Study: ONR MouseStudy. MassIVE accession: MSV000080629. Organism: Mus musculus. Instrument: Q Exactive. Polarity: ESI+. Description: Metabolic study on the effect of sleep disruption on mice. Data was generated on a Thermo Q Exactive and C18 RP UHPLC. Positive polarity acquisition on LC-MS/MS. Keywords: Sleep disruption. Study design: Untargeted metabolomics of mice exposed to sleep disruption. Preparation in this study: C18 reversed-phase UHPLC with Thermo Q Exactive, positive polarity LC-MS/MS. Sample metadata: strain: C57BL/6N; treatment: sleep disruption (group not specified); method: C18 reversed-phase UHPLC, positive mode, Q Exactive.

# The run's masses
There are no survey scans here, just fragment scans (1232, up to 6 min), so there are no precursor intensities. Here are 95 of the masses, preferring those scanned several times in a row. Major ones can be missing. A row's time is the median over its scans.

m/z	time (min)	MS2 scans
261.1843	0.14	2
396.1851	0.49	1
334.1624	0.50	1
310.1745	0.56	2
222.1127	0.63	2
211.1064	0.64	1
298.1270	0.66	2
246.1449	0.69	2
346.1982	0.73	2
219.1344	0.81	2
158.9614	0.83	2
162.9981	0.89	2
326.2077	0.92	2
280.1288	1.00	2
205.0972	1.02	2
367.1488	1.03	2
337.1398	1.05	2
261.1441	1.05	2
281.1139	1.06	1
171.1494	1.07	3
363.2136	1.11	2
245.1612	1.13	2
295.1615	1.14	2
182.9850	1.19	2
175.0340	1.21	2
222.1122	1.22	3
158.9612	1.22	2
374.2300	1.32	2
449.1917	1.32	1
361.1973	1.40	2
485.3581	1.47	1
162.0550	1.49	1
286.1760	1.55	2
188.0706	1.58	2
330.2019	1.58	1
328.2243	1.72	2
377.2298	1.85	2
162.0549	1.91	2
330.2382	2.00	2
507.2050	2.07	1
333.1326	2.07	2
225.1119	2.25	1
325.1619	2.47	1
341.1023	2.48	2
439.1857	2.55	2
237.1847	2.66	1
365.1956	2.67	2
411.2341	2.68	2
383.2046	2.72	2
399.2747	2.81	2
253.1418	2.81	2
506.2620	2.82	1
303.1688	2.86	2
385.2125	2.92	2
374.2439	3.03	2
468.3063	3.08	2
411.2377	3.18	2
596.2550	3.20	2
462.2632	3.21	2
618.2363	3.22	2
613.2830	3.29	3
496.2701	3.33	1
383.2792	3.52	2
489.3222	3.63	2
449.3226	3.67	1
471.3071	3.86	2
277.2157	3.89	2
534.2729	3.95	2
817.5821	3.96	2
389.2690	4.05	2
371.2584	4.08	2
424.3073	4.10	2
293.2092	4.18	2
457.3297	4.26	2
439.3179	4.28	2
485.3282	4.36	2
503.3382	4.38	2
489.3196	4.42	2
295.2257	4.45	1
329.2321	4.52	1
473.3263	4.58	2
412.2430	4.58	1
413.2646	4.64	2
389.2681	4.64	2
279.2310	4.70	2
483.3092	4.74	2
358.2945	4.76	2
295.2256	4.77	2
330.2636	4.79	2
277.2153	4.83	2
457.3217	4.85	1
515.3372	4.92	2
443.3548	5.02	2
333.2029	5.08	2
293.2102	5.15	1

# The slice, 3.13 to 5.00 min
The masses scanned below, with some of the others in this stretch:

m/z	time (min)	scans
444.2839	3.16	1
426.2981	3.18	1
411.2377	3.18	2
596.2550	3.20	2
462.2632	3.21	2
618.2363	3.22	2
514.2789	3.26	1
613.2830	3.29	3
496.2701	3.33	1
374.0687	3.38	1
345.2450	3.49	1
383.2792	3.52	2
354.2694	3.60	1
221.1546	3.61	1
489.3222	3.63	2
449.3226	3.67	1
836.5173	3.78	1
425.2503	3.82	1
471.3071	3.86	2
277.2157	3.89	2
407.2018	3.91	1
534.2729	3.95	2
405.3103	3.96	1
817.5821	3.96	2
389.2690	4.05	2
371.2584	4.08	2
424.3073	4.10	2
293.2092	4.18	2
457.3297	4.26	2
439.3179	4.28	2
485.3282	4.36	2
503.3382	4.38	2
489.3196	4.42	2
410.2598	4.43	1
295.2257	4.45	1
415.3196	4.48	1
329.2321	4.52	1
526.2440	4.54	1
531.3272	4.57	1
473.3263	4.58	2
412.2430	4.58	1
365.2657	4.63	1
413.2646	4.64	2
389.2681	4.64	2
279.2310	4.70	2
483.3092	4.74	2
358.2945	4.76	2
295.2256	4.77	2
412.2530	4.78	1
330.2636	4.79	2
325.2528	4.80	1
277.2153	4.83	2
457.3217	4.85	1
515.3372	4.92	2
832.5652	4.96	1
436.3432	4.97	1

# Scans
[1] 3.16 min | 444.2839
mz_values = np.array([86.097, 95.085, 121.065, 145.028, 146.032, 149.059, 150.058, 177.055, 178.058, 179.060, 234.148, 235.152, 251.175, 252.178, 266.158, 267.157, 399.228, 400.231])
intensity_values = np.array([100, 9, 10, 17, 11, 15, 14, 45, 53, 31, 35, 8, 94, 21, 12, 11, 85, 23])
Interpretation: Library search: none. Formula: undetermined. Precursor loses C2H7N to 399.228. Small ions: 95.085 C7H11+, 86.097 C5H12N+. Often a marker: 86.097 (leucine or isoleucine immonium); isomers are possible.

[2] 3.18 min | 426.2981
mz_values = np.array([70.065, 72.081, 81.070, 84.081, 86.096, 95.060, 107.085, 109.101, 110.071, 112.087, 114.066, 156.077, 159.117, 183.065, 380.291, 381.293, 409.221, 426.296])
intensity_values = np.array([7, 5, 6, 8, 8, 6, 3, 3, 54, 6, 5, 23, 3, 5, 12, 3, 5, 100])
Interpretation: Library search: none. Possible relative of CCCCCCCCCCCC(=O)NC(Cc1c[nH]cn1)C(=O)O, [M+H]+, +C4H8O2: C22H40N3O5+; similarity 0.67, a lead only. Candidate ion formulas, none certain: C22H40N3O5+ 0.26. Precursor loses CH2O2 to 380.291. Small ions: 159.117 C12H15+, 95.060 C5H7N2+, 86.096 C5H12N+, 84.081 C5H10N+, 81.070 C6H9+, 72.081 C4H10N+, 70.065 C4H8N+. Often a marker: 86.096 (leucine or isoleucine immonium), 84.081 (lysine or pipecolate immonium); isomers are possible.

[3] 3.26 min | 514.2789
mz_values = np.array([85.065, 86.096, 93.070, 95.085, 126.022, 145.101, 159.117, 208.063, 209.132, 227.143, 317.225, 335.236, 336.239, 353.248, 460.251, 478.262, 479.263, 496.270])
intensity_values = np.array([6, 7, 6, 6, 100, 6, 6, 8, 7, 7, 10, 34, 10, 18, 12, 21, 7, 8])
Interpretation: [M+H]+ of C26H43NO7S; best candidate, uncertain: 7-oxo-taurodeoxycholate, CC(CCC(=O)NCCS(=O)(=O)O)C1CCC2C3C(=O)CC4CC(O)CCC4(C)C3CC(O)C12C. Estimated probability 0.52. Likely class: Steroids and steroid derivatives.
Peak assignments:
496.270 C26H42NO6S+
478.262 C26H40NO5S+
460.251 C26H38NO4S+
353.248 C24H33O2+
335.236 C24H31O+
317.225 C24H29+
227.143 C16H19O+
209.132 C16H17+
208.063 C7H14NO4S+
159.117 C12H15+
145.101 C11H13+
126.022 C2H8NO3S+
95.085 C7H11+
93.070 C7H9+
86.096 C5H12N+
85.065 C5H9O+
Ranked candidates for C26H43NO7S [M+H]+:
7-oxo-taurodeoxycholate, CC(CCC(=O)NCCS(=O)(=O)O)C1CCC2C3C(=O)CC4CC(O)CCC4(C)C3CC(O)C12C: 52%
none of these: 48%

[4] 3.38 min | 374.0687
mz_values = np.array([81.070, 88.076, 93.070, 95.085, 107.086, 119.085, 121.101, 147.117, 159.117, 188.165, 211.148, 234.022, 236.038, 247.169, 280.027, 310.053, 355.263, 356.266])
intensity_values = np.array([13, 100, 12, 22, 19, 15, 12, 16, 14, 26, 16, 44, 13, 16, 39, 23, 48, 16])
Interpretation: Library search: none. Formula: undetermined. Precursor loses CH2O2 + H2O to 310.053. Small ions: 159.117 C12H15+, 147.117 C11H15+, 121.101 C9H13+, 119.085 C9H11+, 107.086 C8H11+, 95.085 C7H11+, 93.070 C7H9+, 88.076 C4H10NO+, 81.070 C6H9+.

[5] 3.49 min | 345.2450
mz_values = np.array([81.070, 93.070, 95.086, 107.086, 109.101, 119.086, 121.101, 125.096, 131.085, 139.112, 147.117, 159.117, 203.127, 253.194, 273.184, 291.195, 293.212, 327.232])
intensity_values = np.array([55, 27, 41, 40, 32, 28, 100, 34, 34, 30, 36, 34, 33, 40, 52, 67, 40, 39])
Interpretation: Ion formula probably C22H33O3+. Estimated probability 0.77.
Peak assignments:
327.232 C22H31O2+
293.212 C18H29O3+
291.195 C18H27O3+
273.184 C18H25O2+
253.194 C19H25+
159.117 C12H15+
147.117 C11H15+
139.112 C9H15O+
131.085 C10H11+
125.096 C8H13O+
121.101 C9H13+
119.086 C9H11+
109.101 C8H13+
107.086 C8H11+
95.086 C7H11+
93.070 C7H9+
81.070 C6H9+

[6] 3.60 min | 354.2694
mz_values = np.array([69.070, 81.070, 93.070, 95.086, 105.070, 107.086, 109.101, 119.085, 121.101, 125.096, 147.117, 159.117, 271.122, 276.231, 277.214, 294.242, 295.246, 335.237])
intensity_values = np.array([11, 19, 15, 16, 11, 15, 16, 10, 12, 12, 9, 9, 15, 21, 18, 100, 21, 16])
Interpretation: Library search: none. Formula: undetermined. Small ions: 147.117 C11H15+, 121.101 C9H13+, 119.085 C9H11+, 109.101 C8H13+, 107.086 C8H11+, 105.070 C8H9+, 95.086 C7H11+, 93.070 C7H9+, 81.070 C6H9+, 69.070 C5H9+.

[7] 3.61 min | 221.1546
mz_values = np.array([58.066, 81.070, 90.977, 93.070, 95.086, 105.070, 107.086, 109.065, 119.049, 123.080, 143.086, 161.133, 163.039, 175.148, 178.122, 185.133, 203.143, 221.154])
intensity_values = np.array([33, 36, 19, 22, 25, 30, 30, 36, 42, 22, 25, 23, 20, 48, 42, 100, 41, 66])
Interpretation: Ion C14H21O2+, likely [M+H]+ of C14H20O2; structure open. Estimated probability 0.70.
Peak assignments:
221.154 precursor
203.143 C14H19O+
185.133 C14H17+
175.148 C13H19+
161.133 C12H17+
143.086 C11H11+
123.080 C8H11O+
119.049 C8H7O+
109.065 C7H9O+
107.086 C8H11+
105.070 C8H9+
95.086 C7H11+
93.070 C7H9+
81.070 C6H9+

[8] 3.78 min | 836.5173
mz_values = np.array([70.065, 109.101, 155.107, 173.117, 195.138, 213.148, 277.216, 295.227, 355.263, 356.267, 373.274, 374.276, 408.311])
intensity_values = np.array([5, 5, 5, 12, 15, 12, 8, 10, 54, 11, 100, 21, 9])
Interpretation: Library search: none. Formula: undetermined. Small ions: 173.117 C9H17O3+, 155.107 C9H15O2+, 70.065 C4H8N+.

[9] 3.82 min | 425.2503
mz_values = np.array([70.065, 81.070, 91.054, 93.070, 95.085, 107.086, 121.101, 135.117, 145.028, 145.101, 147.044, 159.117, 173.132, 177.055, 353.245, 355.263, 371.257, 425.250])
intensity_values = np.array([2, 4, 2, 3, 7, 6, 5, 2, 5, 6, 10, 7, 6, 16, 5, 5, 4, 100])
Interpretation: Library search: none. Formula: undetermined. Small ions: 173.132 C13H17+, 159.117 C12H15+, 145.101 C11H13+, 135.117 C10H15+, 121.101 C9H13+, 107.086 C8H11+, 95.085 C7H11+, 93.070 C7H9+, 91.054 C7H7+, 81.070 C6H9+, 70.065 C4H8N+.

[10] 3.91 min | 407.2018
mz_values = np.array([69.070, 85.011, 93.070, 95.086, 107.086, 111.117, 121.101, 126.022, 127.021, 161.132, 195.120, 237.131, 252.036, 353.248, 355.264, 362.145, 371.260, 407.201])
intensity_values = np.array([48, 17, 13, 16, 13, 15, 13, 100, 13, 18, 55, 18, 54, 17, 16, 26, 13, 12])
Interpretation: Ion formula probably C20H32NaO7+. Another ion of the same compound would help confirm this. Some main peaks are unassigned, so the spectrum may be mixed.

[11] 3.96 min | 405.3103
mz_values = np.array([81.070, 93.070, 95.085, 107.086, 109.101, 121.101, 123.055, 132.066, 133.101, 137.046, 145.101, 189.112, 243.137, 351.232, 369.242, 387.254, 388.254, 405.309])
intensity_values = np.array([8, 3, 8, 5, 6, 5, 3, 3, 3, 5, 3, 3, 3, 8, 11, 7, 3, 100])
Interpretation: Ion C22H42N2NaO3+, likely [M+Na]+ of C22H42N2O3; structure open. Another ion of the same compound would help confirm this. Estimated probability 0.85.
Peak assignments:
405.309 precursor
145.101 C11H13+
133.101 C10H13+
132.066 C5H10NO3+
123.055 C6H7N2O+
121.101 C9H13+
109.101 C8H13+
107.086 C8H11+
95.085 C7H11+
93.070 C7H9+
81.070 C6H9+

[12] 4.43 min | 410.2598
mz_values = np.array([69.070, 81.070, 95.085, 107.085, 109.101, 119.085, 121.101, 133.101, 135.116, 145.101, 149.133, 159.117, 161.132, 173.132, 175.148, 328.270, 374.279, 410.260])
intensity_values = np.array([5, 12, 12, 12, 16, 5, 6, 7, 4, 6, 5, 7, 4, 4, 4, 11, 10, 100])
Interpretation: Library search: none. Formula: undetermined. Small ions: 173.132 C13H17+, 161.132 C12H17+, 159.117 C12H15+, 149.133 C11H17+, 145.101 C11H13+, 135.116 C10H15+, 133.101 C10H13+, 121.101 C9H13+, 119.085 C9H11+, 109.101 C8H13+, 107.085 C8H11+, 95.085 C7H11+, 81.070 C6H9+, 69.070 C5H9+.

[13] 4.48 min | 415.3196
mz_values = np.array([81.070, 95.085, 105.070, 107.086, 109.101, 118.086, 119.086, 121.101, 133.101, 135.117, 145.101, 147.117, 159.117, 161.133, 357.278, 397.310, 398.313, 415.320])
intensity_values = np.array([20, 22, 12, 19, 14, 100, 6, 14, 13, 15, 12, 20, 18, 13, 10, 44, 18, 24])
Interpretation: The ion is C27H43O3+. This scan alone may not settle the call. Estimated probability 0.95.
Peak assignments:
415.320 precursor
397.310 C27H41O2+
357.278 C24H37O2+
161.133 C12H17+
159.117 C12H15+
147.117 C11H15+
145.101 C11H13+
135.117 C10H15+
133.101 C10H13+
121.101 C9H13+
119.086 C9H11+
109.101 C8H13+
107.086 C8H11+
105.070 C8H9+
95.085 C7H11+
81.070 C6H9+

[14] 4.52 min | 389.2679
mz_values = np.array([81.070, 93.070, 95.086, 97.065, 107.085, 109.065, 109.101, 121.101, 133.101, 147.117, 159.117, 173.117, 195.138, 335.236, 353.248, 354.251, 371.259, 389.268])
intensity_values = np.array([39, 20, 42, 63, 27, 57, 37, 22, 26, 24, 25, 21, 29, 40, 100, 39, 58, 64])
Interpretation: Likely 7alpha-hydroxy-3-oxochol-4-en-24-oate, CC(CCC(=O)O)C1CCC2C3C(O)CC4=CC(=O)CCC4(C)C3CCC12C or a close isomer (C24H36O4, [M+H]+). Estimated probability 0.79. Likely class: Steroids and steroid derivatives.
Peak assignments:
389.268 precursor
371.259 C24H35O3+
353.248 C24H33O2+
335.236 C24H31O+
195.138 C12H19O2+
173.117 C9H17O3+
159.117 C12H15+
147.117 C11H15+
133.101 C10H13+
121.101 C9H13+
109.101 C8H13+
109.065 C7H9O+
107.085 C8H11+
97.065 C6H9O+
95.086 C7H11+
93.070 C7H9+
81.070 C6H9+
Ranked candidates for C24H36O4 [M+H]+:
7alpha-hydroxy-3-oxochol-4-en-24-oate, CC(CCC(=O)O)C1CCC2C3C(O)CC4=CC(=O)CCC4(C)C3CCC12C: 42%
6beta-Hydroxy-3-oxochol-4-en-24-oic Acid, CC(CCC(=O)O)C1CCC2C3CC(O)C4=CC(=O)CCC4(C)C3CCC12C: 5%
CC(CCC(=O)O)C1CCC2C3CCC4=CC(=O)CCC4(C)C3(O)CCC12C: 4%
none of these: 49%

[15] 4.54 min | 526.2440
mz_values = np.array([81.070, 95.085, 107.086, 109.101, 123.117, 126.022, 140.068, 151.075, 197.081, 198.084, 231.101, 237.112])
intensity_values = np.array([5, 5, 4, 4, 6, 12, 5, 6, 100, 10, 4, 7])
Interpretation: Ion formula probably C26H40NO8S+. This scan alone may not settle the call. Estimated probability 0.58.
Peak assignments:
237.112 C13H17O4+
231.101 C14H15O3+
197.081 C10H13O4+
151.075 C9H11O2+
126.022 C2H8NO3S+
123.117 C9H15+
109.101 C8H13+
107.086 C8H11+
95.085 C7H11+
81.070 C6H9+

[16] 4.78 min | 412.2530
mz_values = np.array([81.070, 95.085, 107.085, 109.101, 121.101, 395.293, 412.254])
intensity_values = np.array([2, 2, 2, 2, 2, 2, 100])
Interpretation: Ion formula probably C24H36NaO4+. The selected precursor is its M+1 isotope peak. Estimated probability 0.65.

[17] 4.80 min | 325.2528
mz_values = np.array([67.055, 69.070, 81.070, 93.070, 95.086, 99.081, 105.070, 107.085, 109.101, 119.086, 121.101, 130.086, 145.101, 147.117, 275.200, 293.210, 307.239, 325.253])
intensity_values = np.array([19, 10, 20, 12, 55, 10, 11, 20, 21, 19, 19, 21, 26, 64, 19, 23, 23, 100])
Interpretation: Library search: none. Formula: undetermined. Small ions: 147.117 C11H15+, 145.101 C11H13+, 121.101 C9H13+, 119.086 C9H11+, 109.101 C8H13+, 107.085 C8H11+, 105.070 C8H9+, 99.081 C6H11O+, 95.086 C7H11+, 93.070 C7H9+, 81.070 C6H9+, 69.070 C5H9+, 67.055 C5H7+.

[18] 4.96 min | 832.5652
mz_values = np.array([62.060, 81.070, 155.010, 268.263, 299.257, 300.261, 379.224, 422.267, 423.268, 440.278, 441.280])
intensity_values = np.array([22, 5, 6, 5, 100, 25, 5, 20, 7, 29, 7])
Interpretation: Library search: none. Formula: undetermined. Small ions: 81.070 C6H9+, 62.060 C2H8NO+.

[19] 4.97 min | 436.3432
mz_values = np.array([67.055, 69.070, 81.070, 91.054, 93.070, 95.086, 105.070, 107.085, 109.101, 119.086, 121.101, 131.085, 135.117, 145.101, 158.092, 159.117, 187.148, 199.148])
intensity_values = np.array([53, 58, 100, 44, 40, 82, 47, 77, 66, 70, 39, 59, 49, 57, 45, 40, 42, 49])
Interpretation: The ion is C26H46NO4+. This scan alone may not settle the call. Estimated probability 0.98.
Peak assignments:
199.148 C15H19+
187.148 C14H19+
159.117 C12H15+
145.101 C11H13+
135.117 C10H15+
131.085 C10H11+
121.101 C9H13+
119.086 C9H11+
109.101 C8H13+
107.085 C8H11+
105.070 C8H9+
95.086 C7H11+
93.070 C7H9+
91.054 C7H7+
81.070 C6H9+
69.070 C5H9+
67.055 C5H7+

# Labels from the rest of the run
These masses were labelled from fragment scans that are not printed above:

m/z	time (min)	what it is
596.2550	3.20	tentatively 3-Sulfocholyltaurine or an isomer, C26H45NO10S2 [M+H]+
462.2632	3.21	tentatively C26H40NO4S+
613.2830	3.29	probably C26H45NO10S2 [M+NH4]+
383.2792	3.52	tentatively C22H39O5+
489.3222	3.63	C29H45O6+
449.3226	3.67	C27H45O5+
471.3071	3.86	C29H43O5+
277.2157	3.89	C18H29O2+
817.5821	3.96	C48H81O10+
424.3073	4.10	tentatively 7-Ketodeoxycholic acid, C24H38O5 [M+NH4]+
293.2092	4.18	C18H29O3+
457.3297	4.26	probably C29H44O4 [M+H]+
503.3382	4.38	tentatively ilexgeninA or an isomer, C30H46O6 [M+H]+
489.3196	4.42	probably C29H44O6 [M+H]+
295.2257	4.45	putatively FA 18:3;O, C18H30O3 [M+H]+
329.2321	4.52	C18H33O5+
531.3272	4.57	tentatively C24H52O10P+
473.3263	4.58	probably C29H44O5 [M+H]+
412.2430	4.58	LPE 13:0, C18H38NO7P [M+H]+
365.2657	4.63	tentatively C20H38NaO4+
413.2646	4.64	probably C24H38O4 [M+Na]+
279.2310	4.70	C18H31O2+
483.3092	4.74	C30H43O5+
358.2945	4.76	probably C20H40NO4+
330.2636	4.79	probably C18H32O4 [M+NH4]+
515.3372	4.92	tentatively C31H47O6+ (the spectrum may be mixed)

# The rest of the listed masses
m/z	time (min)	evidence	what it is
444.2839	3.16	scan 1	unknown
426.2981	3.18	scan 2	unknown
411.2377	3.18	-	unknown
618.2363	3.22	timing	probably [M+Na]+ of the molecule that gives 596.2550 (tentatively 3-Sulfocholyltaurine or an isomer)
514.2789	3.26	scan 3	tentatively 7-oxo-taurodeoxycholate, C26H43NO7S [M+H]+
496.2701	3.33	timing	probably [M+H-H2O]+ of the molecule that gives 514.2789 (tentatively 7-oxo-taurodeoxycholate)
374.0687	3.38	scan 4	unknown
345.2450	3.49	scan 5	tentatively C22H33O3+
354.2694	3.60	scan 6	unknown
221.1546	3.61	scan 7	probably C14H20O2 [M+H]+
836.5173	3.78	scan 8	unknown
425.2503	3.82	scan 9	unknown
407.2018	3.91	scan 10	tentatively C20H32NaO7+ (the spectrum may be mixed)
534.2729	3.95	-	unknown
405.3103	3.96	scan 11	probably C22H42N2O3 [M+Na]+
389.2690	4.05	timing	probably [M+H-H2O]+ of the molecule that gives 424.3073 (tentatively 7-Ketodeoxycholic acid)
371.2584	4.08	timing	probably [M+H-2H2O]+ of the molecule that gives 424.3073 (tentatively 7-Ketodeoxycholic acid)
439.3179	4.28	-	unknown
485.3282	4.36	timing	probably [M+H-H2O]+ of the molecule that gives 503.3382 (tentatively ilexgeninA or an isomer)
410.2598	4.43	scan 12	unknown
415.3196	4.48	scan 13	probably C27H43O3+
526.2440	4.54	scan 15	tentatively C26H40NO8S+
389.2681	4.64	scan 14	likely 7alpha-hydroxy-3-oxochol-4-en-24-oate or an isomer, C24H36O4 [M+H]+
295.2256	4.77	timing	probably [M+H-H2O]+ of the molecule that gives 330.2636 (C18H32O4)
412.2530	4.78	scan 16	perhaps an isotope peak of C24H36NaO4+
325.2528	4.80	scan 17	unknown
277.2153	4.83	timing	probably [M+H-2H2O]+ of the molecule that gives 330.2636 (C18H32O4)
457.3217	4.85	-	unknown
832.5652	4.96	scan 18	unknown
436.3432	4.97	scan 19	probably C26H46NO4+

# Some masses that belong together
- At 3.20 min, 2 masses probably come from one molecule, tentatively 3-Sulfocholyltaurine or an isomer (C26H45NO10S2): 596.2550 [M+H]+ and 618.2363 [M+Na]+.
- At 3.26 min, 2 masses probably come from one molecule, tentatively 7-oxo-taurodeoxycholate (C26H43NO7S): 514.2789 [M+H]+ and 496.2701 [M+H-H2O]+.
- At 4.10 min, 3 masses probably come from one molecule, tentatively 7-Ketodeoxycholic acid (C24H38O5): 424.3073 [M+NH4]+, 389.2690 [M+H-H2O]+ and 371.2584 [M+H-2H2O]+.
- At 4.38 min, 2 masses probably come from one molecule, tentatively ilexgeninA or an isomer (C30H46O6): 503.3382 [M+H]+ and 485.3282 [M+H-H2O]+.
- At 4.79 min, 3 masses probably come from one molecule, C18H32O4: 330.2636 [M+NH4]+, 295.2256 [M+H-H2O]+ and 277.2153 [M+H-2H2O]+.